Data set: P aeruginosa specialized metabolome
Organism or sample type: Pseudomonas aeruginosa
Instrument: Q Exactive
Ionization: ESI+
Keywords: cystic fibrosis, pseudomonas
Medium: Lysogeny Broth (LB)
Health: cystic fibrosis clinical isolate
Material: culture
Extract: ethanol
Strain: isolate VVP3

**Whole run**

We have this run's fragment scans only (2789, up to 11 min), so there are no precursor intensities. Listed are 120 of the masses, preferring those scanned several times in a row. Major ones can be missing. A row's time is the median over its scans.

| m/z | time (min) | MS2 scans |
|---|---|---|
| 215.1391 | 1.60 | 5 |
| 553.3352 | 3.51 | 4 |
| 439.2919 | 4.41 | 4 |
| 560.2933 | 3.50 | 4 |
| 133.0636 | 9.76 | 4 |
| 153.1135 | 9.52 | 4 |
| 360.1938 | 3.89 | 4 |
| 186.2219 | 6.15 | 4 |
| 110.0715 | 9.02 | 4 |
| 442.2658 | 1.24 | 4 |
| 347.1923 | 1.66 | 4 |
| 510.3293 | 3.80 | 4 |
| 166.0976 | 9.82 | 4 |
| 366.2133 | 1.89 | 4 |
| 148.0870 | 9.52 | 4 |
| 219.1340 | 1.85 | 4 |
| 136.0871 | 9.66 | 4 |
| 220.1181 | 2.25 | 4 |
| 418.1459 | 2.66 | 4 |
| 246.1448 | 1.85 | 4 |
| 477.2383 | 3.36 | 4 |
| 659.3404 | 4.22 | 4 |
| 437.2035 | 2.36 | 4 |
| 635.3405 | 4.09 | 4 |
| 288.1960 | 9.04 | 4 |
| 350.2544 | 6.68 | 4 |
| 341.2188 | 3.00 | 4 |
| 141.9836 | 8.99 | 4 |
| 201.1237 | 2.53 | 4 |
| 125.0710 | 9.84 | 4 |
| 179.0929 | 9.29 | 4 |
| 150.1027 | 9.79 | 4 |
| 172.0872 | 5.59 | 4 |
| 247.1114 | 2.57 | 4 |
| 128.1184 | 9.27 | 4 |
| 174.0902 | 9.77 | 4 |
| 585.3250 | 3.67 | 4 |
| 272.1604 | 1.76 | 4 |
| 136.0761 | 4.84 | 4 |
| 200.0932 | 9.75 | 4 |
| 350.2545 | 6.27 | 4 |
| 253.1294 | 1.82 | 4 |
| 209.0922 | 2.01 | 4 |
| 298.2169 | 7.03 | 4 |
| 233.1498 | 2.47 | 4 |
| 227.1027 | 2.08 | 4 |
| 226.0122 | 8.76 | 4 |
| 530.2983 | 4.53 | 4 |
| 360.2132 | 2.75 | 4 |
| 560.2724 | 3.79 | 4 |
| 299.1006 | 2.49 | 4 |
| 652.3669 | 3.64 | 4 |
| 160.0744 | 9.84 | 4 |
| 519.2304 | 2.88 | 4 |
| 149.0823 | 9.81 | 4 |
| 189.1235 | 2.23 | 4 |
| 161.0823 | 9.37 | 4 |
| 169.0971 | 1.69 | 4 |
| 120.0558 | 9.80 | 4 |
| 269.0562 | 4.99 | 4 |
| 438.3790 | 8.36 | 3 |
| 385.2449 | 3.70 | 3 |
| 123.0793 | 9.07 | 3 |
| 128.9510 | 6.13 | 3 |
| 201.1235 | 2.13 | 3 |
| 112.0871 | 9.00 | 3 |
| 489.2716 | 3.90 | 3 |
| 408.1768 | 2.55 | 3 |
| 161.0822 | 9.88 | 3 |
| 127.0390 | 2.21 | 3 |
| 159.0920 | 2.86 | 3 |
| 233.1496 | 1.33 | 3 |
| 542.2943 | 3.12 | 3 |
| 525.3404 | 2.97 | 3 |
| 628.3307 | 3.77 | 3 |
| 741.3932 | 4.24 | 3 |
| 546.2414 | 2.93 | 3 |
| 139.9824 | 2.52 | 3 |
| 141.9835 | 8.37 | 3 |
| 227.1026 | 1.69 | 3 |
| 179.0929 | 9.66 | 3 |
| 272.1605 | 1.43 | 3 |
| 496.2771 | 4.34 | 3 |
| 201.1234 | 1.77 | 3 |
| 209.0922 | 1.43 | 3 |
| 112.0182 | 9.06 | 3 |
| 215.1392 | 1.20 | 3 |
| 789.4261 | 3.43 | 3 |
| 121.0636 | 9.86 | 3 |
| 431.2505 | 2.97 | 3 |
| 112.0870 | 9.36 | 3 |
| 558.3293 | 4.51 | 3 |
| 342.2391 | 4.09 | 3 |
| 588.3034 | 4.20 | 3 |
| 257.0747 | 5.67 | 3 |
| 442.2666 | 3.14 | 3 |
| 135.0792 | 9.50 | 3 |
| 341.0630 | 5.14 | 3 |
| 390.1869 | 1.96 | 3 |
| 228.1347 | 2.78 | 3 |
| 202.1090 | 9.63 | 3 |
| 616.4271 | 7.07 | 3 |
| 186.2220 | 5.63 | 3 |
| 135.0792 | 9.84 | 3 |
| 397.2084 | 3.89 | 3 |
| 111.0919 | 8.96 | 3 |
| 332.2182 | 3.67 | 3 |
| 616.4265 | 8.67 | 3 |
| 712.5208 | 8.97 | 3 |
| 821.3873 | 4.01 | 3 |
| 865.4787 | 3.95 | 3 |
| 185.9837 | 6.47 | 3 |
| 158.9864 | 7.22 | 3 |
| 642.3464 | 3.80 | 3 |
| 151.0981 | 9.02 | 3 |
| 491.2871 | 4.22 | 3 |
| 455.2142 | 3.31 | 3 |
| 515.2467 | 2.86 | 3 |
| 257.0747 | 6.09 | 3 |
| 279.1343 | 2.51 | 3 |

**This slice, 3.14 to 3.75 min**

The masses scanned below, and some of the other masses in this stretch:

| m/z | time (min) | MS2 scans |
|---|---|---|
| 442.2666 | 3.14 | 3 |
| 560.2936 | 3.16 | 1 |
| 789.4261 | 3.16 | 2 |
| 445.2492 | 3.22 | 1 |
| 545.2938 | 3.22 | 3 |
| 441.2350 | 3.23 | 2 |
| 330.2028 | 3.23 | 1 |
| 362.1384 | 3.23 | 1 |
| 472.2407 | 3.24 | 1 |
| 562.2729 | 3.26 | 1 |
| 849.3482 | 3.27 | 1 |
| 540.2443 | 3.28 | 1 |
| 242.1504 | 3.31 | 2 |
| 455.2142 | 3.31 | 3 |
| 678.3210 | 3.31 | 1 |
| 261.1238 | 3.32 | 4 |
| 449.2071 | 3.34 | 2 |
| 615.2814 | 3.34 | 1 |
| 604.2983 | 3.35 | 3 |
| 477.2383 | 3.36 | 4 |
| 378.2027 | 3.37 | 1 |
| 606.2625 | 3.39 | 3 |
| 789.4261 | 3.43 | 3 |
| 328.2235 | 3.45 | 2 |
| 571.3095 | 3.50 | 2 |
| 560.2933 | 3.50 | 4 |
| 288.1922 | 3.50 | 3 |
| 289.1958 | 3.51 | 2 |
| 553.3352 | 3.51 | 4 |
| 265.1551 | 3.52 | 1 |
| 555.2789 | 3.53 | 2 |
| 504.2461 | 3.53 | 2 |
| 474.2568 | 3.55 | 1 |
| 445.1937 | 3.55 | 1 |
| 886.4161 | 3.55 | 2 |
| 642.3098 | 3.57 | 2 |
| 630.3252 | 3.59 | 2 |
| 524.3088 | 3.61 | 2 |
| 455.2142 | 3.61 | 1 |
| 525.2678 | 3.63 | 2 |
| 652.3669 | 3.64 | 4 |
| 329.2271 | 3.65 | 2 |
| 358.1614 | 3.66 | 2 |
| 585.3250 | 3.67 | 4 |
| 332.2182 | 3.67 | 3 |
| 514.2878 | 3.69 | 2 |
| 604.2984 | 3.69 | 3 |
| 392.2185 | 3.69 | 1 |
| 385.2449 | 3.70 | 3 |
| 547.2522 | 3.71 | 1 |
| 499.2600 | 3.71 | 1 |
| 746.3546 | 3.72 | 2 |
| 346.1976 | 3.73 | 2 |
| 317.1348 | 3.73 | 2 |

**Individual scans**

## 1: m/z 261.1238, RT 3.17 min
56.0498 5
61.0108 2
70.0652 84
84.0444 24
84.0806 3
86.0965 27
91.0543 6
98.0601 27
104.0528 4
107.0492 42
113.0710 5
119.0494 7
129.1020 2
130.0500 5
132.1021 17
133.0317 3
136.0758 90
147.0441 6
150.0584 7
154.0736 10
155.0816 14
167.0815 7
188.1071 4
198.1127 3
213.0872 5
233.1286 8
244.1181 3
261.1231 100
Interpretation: Level 3: C14H16N2O3 | [M+H]+ | cyclo(tyrosyl-prolyl) or isomer | O=C1C(Cc2ccc(O)cc2)N=C(O)C2CCCN12. Class: Organic acids and derivatives / Carboxylic acids and derivatives.
Annotated peaks:
  70.0652 C4H8N+
  98.0601 C5H8NO+
  107.0492 C7H7O+
  113.0710 C5H9N2O+
  119.0494 C8H7O+
  136.0758 C8H10NO+
  147.0441 C9H7O2+
  154.0736 C7H10N2O2+•
  155.0816 C7H11N2O2+
  188.1071 C12H14NO+
  233.1286 C13H17N2O2+
  261.1231 precursor

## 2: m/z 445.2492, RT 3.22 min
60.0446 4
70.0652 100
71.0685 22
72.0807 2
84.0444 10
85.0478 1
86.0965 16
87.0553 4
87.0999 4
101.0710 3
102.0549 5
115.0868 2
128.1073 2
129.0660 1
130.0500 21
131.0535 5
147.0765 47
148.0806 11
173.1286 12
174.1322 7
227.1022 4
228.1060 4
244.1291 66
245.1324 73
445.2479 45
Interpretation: Ion formula probably C19H34N5O7+. What was isolated is the M+1 isotope of that ion. Estimated probability 0.65.

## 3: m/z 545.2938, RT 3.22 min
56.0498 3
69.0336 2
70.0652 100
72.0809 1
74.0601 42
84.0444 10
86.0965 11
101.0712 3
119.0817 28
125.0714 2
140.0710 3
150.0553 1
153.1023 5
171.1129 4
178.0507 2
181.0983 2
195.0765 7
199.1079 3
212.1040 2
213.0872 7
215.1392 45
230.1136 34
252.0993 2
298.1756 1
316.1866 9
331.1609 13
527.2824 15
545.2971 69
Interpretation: Precursor loses H2O to 527.2824. Candidate ion formulas, none certain: C23H41N6O9+, score 0.67. If right, neutral C23H40N6O9, [M+H]+. If C23H41N6O9+: assigned ions: 527.2824 C23H39N6O8+, 331.1609 C13H23N4O6+, 316.1866 C14H26N3O5+, 230.1136 C9H16N3O4+, 215.1392 C10H19N2O3+, 213.0872 C9H13N2O4+, 195.0765 C9H11N2O3+, 153.1023 C8H13N2O+, 119.0817 C4H11N2O2+, 86.0965 C5H12N+, 84.0444 C4H6NO+, 74.0601 C3H8NO+, 70.0652 C4H8N+.

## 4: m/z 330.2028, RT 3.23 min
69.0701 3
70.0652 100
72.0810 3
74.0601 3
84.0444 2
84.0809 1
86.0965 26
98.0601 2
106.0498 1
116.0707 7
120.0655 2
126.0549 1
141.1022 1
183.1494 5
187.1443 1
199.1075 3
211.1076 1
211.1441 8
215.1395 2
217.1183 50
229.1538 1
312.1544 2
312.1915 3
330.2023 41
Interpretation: Tentatively Ile-Pro-Thr, CCC(C)C(N)C(=O)N1CCCC1C(=O)NC(C(=O)O)C(C)O or a related isomer (C15H27N3O5, [M+H]+). Estimated probability 0.62. Class: Carboxylic acids and derivatives.
Annotated peaks:
  70.0652 C4H8N+
  86.0965 C5H12N+
  116.0707 C5H10NO2+
  183.1494 C10H19N2O+
  211.1441 C11H19N2O2+
  217.1183 C9H17N2O4+
  330.2023 precursor

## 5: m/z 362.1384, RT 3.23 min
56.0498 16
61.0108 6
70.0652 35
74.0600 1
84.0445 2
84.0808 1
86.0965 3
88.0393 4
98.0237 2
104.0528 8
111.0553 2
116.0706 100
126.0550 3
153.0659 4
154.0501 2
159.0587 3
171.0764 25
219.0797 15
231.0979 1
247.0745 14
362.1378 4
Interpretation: Tentatively Asp-Met-Pro, CSCCC(NC(=O)C(N)CC(=O)O)C(=O)N1CCCC1C(=O)O or a related isomer (C14H23N3O6S, [M+H]+). Estimated probability 0.52. Class: Carboxylic acids and derivatives.
Candidates for C14H23N3O6S [M+H]+, with the chance of each:
  Asp-Met-Pro, CSCCC(NC(=O)C(N)CC(=O)O)C(=O)N1CCCC1C(=O)O 41%
  Met-Asp-Pro, CSCCC(N)C(=O)NC(CC(=O)O)C(=O)N1CCCC1C(=O)O 4%
  not listed 55%
Annotated peaks:
  56.0498 C3H6N+
  61.0108 C2H5S+
  70.0652 C4H8N+
  88.0393 C3H6NO2+
  104.0528 C4H10NS+
  116.0706 C5H10NO2+
  171.0764 C7H11N2O3+
  219.0797 C8H15N2O3S+
  247.0745 C9H15N2O4S+
  362.1378 precursor

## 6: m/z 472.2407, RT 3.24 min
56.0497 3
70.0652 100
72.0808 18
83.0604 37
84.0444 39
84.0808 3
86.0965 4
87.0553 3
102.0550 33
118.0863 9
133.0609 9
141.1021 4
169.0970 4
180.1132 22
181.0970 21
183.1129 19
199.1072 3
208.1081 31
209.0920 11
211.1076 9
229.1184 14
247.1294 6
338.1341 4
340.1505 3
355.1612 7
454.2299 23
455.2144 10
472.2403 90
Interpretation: Ion C20H34N5O8+, likely [M+H]+ of C20H33N5O8; structure open. Estimated probability 0.87.
Candidates for C20H33N5O8 [M+H]+, with the chance of each:
  CC(C)C(NC(=O)C(CCC(=O)O)NC(=O)C1CCCN1C(=O)C(N)CCC(N)=O)C(=O)O (in silico) 8%
  CC(C)C(NC(=O)C(CCC(=O)O)NC(=O)C(CCC(N)=O)NC(=O)C1CCCN1)C(=O)O (in silico) 3%
  not listed 89%
Annotated peaks:
  70.0652 C4H8N+
  72.0808 C4H10N+
  83.0604 C4H7N2+
  84.0444 C4H6NO+
  86.0965 C5H12N+
  102.0550 C4H8NO2+
  118.0863 C5H12NO2+
  133.0609 C4H9N2O3+
  169.0970 C8H13N2O2+
  180.1132 C9H14N3O+
  181.0970 C9H13N2O2+
  183.1129 C9H15N2O2+
  208.1081 C10H14N3O2+
  209.0920 C10H13N2O3+
  211.1076 C10H15N2O3+
  229.1184 C10H17N2O4+
  247.1294 C10H19N2O5+
  355.1612 C15H23N4O6+
  454.2299 C20H32N5O7+
  455.2144 C20H31N4O8+
  472.2403 precursor

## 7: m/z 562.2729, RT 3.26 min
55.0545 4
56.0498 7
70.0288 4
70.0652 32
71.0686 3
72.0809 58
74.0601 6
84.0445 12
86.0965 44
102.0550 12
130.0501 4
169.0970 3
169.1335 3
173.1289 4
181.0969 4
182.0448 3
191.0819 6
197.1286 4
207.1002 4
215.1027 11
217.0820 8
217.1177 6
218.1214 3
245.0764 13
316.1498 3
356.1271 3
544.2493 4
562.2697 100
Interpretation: Ion formula probably C23H40N5O11+. This scan alone may not settle the call. Estimated probability 0.71.
Annotated peaks:
  55.0545 C4H7+
  56.0498 C3H6N+
  70.0288 C3H4NO+
  70.0652 C4H8N+
  72.0809 C4H10N+
  74.0601 C3H8NO+
  84.0445 C4H6NO+
  86.0965 C5H12N+
  102.0550 C4H8NO2+
  130.0501 C5H8NO3+
  169.0970 C8H13N2O2+
  169.1335 C9H17N2O+
  173.1289 C8H17N2O2+
  181.0969 C9H13N2O2+
  182.0448 C8H8NO4+
  191.0819 C10H11N2O2+
  197.1286 C10H17N2O2+
  215.1027 C9H15N2O4+
  217.0820 C8H13N2O5+
  217.1177 C9H17N2O4+
  245.0764 C9H13N2O6+
  316.1498 C13H22N3O6+
  562.2697 precursor

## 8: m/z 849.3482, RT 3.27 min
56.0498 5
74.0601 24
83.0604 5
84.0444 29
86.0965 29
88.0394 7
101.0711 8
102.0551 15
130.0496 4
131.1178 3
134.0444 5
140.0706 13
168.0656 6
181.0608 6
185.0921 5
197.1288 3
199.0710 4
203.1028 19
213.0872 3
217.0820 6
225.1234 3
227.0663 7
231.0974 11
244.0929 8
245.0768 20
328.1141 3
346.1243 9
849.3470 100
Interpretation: Fragments with one fitting formula: 168.0656 C8H10NO3+, 140.0706 C7H10NO2+, 131.1178 C6H15N2O+, 130.0496 C5H8NO3+, 102.0551 C4H8NO2+, 101.0711 C4H9N2O+, 88.0394 C3H6NO2+, 86.0965 C5H12N+, 84.0444 C4H6NO+, 83.0604 C4H7N2+, 74.0601 C3H8NO+, 56.0498 C3H6N+. Often a marker: 86.0965 (leucine or isoleucine immonium), 84.0444 (glutamate or glutamine fragment); isomers are possible.

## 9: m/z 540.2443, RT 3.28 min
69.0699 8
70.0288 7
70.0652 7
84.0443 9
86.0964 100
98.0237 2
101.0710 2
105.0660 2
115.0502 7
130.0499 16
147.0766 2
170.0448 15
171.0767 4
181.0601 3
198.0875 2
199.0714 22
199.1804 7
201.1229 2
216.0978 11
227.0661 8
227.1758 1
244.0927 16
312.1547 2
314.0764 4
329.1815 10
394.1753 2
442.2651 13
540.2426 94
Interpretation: Ion C20H39N5O10P+, likely [M+H]+ of C20H38N5O10P; structure open. Estimated probability 0.82.
Annotated peaks:
  69.0699 C5H9+
  70.0288 C3H4NO+
  70.0652 C4H8N+
  84.0443 C4H6NO+
  86.0964 C5H12N+
  115.0502 C4H7N2O2+
  130.0499 C5H8NO3+
  170.0448 C7H8NO4+
  199.0714 C8H11N2O4+
  199.1804 C11H23N2O+
  216.0978 C8H14N3O4+
  227.0661 C9H11N2O5+
  244.0927 C9H14N3O5+
  442.2651 C20H36N5O6+
  540.2426 precursor

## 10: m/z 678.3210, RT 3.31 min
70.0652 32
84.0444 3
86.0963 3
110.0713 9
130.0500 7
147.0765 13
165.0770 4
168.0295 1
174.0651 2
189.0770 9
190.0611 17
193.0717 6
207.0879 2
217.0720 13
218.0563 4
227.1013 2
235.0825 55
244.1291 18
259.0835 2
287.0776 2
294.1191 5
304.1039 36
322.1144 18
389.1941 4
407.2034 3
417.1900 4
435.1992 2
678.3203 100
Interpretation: Ion formula probably C29H44N9O10+. Estimated probability 0.85. Class: Polypeptides.
Annotated peaks:
  70.0652 C4H8N+
  84.0444 C4H6NO+
  86.0963 C5H12N+
  110.0713 C5H8N3+
  130.0500 C5H8NO3+
  147.0765 C5H11N2O3+
  165.0770 C7H9N4O+
  189.0770 C9H9N4O+
  190.0611 C9H8N3O2+
  193.0717 C8H9N4O2+
  217.0720 C10H9N4O2+
  218.0563 C10H8N3O3+
  235.0825 C10H11N4O3+
  244.1291 C10H18N3O4+
  389.1941 C18H25N6O4+
  678.3203 precursor

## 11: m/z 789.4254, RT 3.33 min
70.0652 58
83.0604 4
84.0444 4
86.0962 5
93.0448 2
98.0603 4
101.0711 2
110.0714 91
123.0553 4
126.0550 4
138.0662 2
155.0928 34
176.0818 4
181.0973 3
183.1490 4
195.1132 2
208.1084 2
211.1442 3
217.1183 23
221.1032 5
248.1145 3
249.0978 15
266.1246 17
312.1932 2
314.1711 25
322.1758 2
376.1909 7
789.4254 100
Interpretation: Ion formula probably C36H57N10O10+. Estimated probability 0.68.
Candidates for C36H56N10O10 [M+H]+, with the chance of each:
  CC(C)CC(NC(=O)C1CCCN1C(=O)C(CCC(N)=O)NC(=O)C(N)Cc1cnc[nH]1)C(=O)N1CCCC1C(=O)N1CCCC1C(=O)NC(C(=O)O)C(C)O (in silico) 8%
  CCC(C)C(NC(=O)C1CCCN1C(=O)C(CCC(N)=O)NC(=O)C(N)Cc1cnc[nH]1)C(=O)N1CCCC1C(=O)N1CCCC1C(=O)NC(C(=O)O)C(C)O (in silico) 3%
  not listed 89%
Annotated peaks:
  70.0652 C4H8N+
  83.0604 C4H7N2+
  84.0444 C4H6NO+
  86.0962 C5H12N+
  110.0714 C5H8N3+
  123.0553 C6H7N2O+
  126.0550 C6H8NO2+
  155.0928 C6H11N4O+
  176.0818 C9H10N3O+
  217.1183 C9H17N2O4+
  221.1032 C10H13N4O2+
  266.1246 C11H16N5O3+
  789.4254 precursor

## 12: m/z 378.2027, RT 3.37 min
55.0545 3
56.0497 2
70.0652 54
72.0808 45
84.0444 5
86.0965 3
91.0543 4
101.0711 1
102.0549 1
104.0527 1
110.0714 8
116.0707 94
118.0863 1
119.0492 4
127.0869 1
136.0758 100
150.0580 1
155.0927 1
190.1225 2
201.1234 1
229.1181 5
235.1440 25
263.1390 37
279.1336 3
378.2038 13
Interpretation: Ion C19H28N3O5+, likely [M+H]+ of C19H27N3O5; structure open. Estimated probability 0.99. Class: Carboxylic acids and derivatives.
Candidates for C19H27N3O5 [M+H]+, with the chance of each:
  Val-Tyr-Pro, CC(C)C(N)C(=O)NC(Cc1ccc(O)cc1)C(=O)N1CCCC1C(=O)O 27%
  Tyr-Val-Pro, CC(C)C(NC(=O)C(N)Cc1ccc(O)cc1)C(=O)N1CCCC1C(=O)O 20%
  not listed 53%
Annotated peaks:
  70.0652 C4H8N+
  72.0808 C4H10N+
  84.0444 C4H6NO+
  110.0714 C5H8N3+
  116.0707 C5H10NO2+
  119.0492 C8H7O+
  136.0758 C8H10NO+
  229.1181 C10H17N2O4+
  235.1440 C13H19N2O2+
  263.1390 C14H19N2O3+
  378.2038 precursor

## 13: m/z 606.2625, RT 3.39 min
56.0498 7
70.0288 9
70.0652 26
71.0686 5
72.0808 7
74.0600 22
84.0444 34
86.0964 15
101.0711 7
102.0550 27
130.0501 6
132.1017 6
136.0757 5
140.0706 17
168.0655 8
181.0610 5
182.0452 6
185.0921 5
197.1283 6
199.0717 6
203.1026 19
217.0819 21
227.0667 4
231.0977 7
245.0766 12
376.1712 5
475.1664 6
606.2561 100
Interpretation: Candidate ion formulas, none certain: C24H40N5O13+, score 0.63. If right, neutral C24H39N5O13, [M+H]+. If C24H40N5O13+: assigned product ions: 475.1664 C18H27N4O11+, 376.1712 C15H26N3O8+, 245.0766 C9H13N2O6+, 231.0977 C9H15N2O5+, 227.0667 C9H11N2O5+, 217.0819 C8H13N2O5+, 203.1026 C8H15N2O4+, 199.0717 C8H11N2O4+, 197.1283 C10H17N2O2+, 185.0921 C8H13N2O3+, 181.0610 C8H9N2O3+, 168.0655 C8H10NO3+, 140.0706 C7H10NO2+, 136.0757 C8H10NO+, 132.1017 C6H14NO2+, 130.0501 C5H8NO3+, 102.0550 C4H8NO2+, 101.0711 C4H9N2O+, 86.0964 C5H12N+, 84.0444 C4H6NO+, 74.0600 C3H8NO+, 72.0808 C4H10N+, 70.0652 C4H8N+, 70.0288 C3H4NO+, 56.0498 C3H6N+.

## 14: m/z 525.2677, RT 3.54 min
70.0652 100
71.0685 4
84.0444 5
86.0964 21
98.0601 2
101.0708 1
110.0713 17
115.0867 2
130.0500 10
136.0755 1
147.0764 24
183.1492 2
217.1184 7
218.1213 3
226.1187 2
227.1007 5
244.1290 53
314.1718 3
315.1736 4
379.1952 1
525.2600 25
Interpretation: Ion C23H37N6O8+, likely [M+H]+ of C23H36N6O8; structure open. Estimated probability 0.91. Class: Polypeptides.
Candidates for C23H36N6O8 [M+H]+, with the chance of each:
  CC(C)CC(NC(=O)CNC(=O)C1CCC(=O)N1)C(=O)N1CCCC1C(=O)NC(CCC(N)=O)C(=O)O (in silico) 9%
  CCC(C)C(NC(=O)CNC(=O)C1CCC(=O)N1)C(=O)N1CCCC1C(=O)NC(CCC(N)=O)C(=O)O (in silico) 4%
  not listed 87%
Annotated peaks:
  70.0652 C4H8N+
  84.0444 C4H6NO+
  86.0964 C5H12N+
  110.0713 C5H8N3+
  130.0500 C5H8NO3+
  147.0764 C5H11N2O3+
  217.1184 C9H17N2O4+
  244.1290 C10H18N3O4+

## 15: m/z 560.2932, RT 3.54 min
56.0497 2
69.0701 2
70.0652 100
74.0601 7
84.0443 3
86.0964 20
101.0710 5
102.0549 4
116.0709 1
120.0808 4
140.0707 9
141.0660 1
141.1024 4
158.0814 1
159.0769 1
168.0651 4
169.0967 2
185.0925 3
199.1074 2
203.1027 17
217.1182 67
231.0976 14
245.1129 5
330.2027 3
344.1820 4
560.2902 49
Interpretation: Ion C24H42N5O10+, likely [M+H]+ of C24H41N5O10; structure open. Estimated probability 1.00.
Candidates for C24H41N5O10 [M+H]+, with the chance of each:
  CCC(C)C(NC(=O)C(CCC(=O)O)NC(=O)C(N)C(C)O)C(=O)N1CCCC1C(=O)NC(C(=O)O)C(C)O (in silico) 20%
  not listed 80%
Annotated peaks:
  70.0652 C4H8N+
  74.0601 C3H8NO+
  86.0964 C5H12N+
  101.0710 C4H9N2O+
  102.0549 C4H8NO2+
  120.0808 C8H10N+
  140.0707 C7H10NO2+
  141.1024 C7H13N2O+
  203.1027 C8H15N2O4+
  217.1182 C9H17N2O4+
  231.0976 C9H15N2O5+
  245.1129 C10H17N2O5+
  344.1820 C15H26N3O6+
  560.2902 precursor

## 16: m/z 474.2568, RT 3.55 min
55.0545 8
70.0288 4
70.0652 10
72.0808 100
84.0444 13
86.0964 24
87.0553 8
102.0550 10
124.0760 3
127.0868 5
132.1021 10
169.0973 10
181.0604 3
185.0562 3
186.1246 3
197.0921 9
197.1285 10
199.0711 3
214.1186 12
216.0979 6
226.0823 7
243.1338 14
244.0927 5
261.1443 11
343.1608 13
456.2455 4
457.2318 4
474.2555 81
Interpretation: Ion C20H36N5O8+, likely [M+H]+ of C20H35N5O8; structure open. Estimated probability 0.99.
Annotated peaks:
  55.0545 C4H7+
  70.0652 C4H8N+
  72.0808 C4H10N+
  84.0444 C4H6NO+
  86.0964 C5H12N+
  87.0553 C3H7N2O+
  102.0550 C4H8NO2+
  127.0868 C6H11N2O+
  132.1021 C6H14NO2+
  169.0973 C8H13N2O2+
  197.0921 C9H13N2O3+
  197.1285 C10H17N2O2+
  214.1186 C9H16N3O3+
  216.0979 C8H14N3O4+
  226.0823 C9H12N3O4+
  243.1338 C11H19N2O4+
  244.0927 C9H14N3O5+
  261.1443 C11H21N2O5+
  343.1608 C14H23N4O6+
  456.2455 C20H34N5O7+
  474.2555 precursor

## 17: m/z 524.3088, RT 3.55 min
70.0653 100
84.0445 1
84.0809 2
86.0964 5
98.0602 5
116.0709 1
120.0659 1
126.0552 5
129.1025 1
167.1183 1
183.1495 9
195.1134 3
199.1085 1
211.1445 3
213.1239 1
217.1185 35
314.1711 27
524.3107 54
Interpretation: Ion C25H42N5O7+, likely [M+H]+ of C25H41N5O7; structure open. Estimated probability 0.96. Class: Polypeptides.
Candidates for C25H41N5O7 [M+H]+, with the chance of each:
  CCC(C)C(NC(=O)C1CCCN1)C(=O)N1CCCC1C(=O)N1CCCC1C(=O)NC(C(=O)O)C(C)O (in silico) 13%
  not listed 87%
Annotated peaks:
  70.0653 C4H8N+
  86.0964 C5H12N+
  98.0602 C5H8NO+
  126.0552 C6H8NO2+
  183.1495 C10H19N2O+
  217.1185 C9H17N2O4+
  314.1711 C14H24N3O5+
  524.3107 precursor

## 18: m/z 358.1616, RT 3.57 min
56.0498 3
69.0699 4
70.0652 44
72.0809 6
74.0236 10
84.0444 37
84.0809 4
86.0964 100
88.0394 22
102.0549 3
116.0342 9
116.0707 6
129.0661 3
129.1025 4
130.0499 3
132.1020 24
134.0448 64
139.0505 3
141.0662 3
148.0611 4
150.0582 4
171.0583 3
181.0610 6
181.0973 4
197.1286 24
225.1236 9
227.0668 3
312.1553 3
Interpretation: Ion C15H24N3O7+, likely [M+H]+ of C15H23N3O7; structure open. Estimated probability 0.77.
Annotated peaks:
  69.0699 C5H9+
  70.0652 C4H8N+
  72.0809 C4H10N+
  74.0236 C2H4NO2+
  84.0444 C4H6NO+
  84.0809 C5H10N+
  86.0964 C5H12N+
  88.0394 C3H6NO2+
  116.0342 C4H6NO3+
  116.0707 C5H10NO2+
  129.1025 C6H13N2O+
  132.1020 C6H14NO2+
  134.0448 C4H8NO4+
  181.0610 C8H9N2O3+
  197.1286 C10H17N2O2+
  225.1236 C11H17N2O3+

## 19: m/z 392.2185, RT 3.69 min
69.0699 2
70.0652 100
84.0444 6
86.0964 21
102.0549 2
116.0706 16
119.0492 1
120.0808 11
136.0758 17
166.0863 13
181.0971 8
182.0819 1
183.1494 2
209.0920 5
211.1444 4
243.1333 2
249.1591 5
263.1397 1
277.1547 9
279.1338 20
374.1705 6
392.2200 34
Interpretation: Tentatively Ile-Pro-Tyr, CCC(C)C(N)C(=O)N1CCCC1C(=O)NC(Cc1ccc(O)cc1)C(=O)O or a related isomer (C20H29N3O5, [M+H]+). Estimated probability 0.52. Class: Carboxylic acids and derivatives.
Candidates for C20H29N3O5 [M+H]+, with the chance of each:
  Ile-Pro-Tyr, CCC(C)C(N)C(=O)N1CCCC1C(=O)NC(Cc1ccc(O)cc1)C(=O)O 29%
  Leu-Pro-Tyr, CC(C)CC(N)C(=O)N1CCCC1C(=O)NC(Cc1ccc(O)cc1)C(=O)O 15%
  not listed 56%
Annotated peaks:
  70.0652 C4H8N+
  84.0444 C4H6NO+
  86.0964 C5H12N+
  116.0706 C5H10NO2+
  120.0808 C8H10N+
  136.0758 C8H10NO+
  166.0863 C9H12NO2+
  181.0971 C9H13N2O2+
  209.0920 C10H13N2O3+
  249.1591 C14H21N2O2+
  277.1547 C15H21N2O3+
  279.1338 C14H19N2O4+
  392.2200 precursor

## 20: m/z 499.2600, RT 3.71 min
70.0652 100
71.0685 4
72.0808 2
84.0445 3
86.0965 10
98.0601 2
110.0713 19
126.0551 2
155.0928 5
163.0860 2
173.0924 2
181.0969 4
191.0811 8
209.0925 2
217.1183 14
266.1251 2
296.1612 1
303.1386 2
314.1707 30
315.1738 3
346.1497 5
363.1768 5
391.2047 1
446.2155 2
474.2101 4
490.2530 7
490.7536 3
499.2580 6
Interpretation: Fragments with one fitting formula: 110.0713 C5H8N3+, 86.0965 C5H12N+, 70.0652 C4H8N+. Often a marker: 110.0713 (histidine immonium), 70.0652 (proline immonium); isomers are possible.

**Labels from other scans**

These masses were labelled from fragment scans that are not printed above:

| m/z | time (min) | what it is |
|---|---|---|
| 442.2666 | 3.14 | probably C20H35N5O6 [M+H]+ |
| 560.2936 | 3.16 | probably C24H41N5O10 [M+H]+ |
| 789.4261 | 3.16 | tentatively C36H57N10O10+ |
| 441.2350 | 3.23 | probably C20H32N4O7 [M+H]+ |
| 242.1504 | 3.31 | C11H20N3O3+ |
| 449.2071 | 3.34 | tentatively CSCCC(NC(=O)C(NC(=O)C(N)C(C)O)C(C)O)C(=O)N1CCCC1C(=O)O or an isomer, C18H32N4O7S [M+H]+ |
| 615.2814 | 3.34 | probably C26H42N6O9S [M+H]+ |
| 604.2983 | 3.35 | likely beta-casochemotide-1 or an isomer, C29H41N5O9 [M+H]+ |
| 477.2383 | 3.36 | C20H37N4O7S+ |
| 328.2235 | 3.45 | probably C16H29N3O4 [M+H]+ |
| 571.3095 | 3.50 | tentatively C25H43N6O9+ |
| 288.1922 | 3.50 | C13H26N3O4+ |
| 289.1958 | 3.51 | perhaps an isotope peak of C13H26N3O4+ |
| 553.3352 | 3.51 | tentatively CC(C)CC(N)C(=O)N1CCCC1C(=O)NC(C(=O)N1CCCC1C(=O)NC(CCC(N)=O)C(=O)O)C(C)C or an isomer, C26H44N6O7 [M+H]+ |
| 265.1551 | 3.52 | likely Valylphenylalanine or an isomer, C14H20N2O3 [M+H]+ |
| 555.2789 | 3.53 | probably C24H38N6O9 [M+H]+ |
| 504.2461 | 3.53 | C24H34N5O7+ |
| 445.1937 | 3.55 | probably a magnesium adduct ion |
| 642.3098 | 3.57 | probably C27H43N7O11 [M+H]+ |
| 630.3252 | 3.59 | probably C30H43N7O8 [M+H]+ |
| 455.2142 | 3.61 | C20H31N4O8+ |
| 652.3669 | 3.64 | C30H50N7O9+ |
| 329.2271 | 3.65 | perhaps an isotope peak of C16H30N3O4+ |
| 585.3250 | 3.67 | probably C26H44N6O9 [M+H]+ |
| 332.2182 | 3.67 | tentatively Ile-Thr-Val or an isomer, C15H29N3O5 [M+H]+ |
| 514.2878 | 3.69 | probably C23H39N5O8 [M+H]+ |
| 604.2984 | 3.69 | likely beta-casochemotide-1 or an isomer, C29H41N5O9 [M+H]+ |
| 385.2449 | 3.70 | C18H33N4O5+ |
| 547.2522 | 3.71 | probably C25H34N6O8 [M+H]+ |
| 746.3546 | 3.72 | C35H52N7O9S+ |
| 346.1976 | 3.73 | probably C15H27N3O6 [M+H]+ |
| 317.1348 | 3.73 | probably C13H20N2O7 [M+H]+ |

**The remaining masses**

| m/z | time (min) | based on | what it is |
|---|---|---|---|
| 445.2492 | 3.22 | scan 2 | perhaps an isotope peak of C19H34N5O7+ |
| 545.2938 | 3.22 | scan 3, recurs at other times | unassigned (perhaps background, or a peak's tail) |
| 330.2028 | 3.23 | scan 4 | tentatively Ile-Pro-Thr or an isomer, C15H27N3O5 [M+H]+ |
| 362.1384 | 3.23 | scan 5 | tentatively Asp-Met-Pro or an isomer, C14H23N3O6S [M+H]+ |
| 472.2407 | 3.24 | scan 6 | probably C20H33N5O8 [M+H]+ |
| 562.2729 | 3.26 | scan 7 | tentatively C23H40N5O11+ |
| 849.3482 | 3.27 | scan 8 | unassigned |
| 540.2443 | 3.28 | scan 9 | probably C20H38N5O10P [M+H]+ |
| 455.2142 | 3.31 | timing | probably [M+H-NH3]+ of the molecule that gives 472.2407 (C20H33N5O8) |
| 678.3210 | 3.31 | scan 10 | tentatively C29H44N9O10+ |
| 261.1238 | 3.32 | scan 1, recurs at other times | tentatively cyclo(tyrosyl-prolyl) or an isomer, C14H16N2O3 [M+H]+ (perhaps background, or a peak's tail) |
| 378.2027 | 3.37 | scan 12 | probably C19H27N3O5 [M+H]+ |
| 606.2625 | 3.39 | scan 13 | unassigned |
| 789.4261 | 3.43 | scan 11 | tentatively C36H57N10O10+ |
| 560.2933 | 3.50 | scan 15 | probably C24H41N5O10 [M+H]+ |
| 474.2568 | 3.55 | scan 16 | probably C20H35N5O8 [M+H]+ |
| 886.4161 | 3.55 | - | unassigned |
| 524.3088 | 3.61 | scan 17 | probably C25H41N5O7 [M+H]+ |
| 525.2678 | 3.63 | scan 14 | probably C23H36N6O8 [M+H]+ |
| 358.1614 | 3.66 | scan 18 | probably C15H23N3O7 [M+H]+ |
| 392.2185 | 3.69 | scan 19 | tentatively Ile-Pro-Tyr or an isomer, C20H29N3O5 [M+H]+ |
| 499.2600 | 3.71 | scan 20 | unassigned |

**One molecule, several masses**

- At 3.24 min, 2 masses probably come from one molecule, C20H33N5O8: 472.2407 [M+H]+ and 455.2142 [M+H-NH3]+.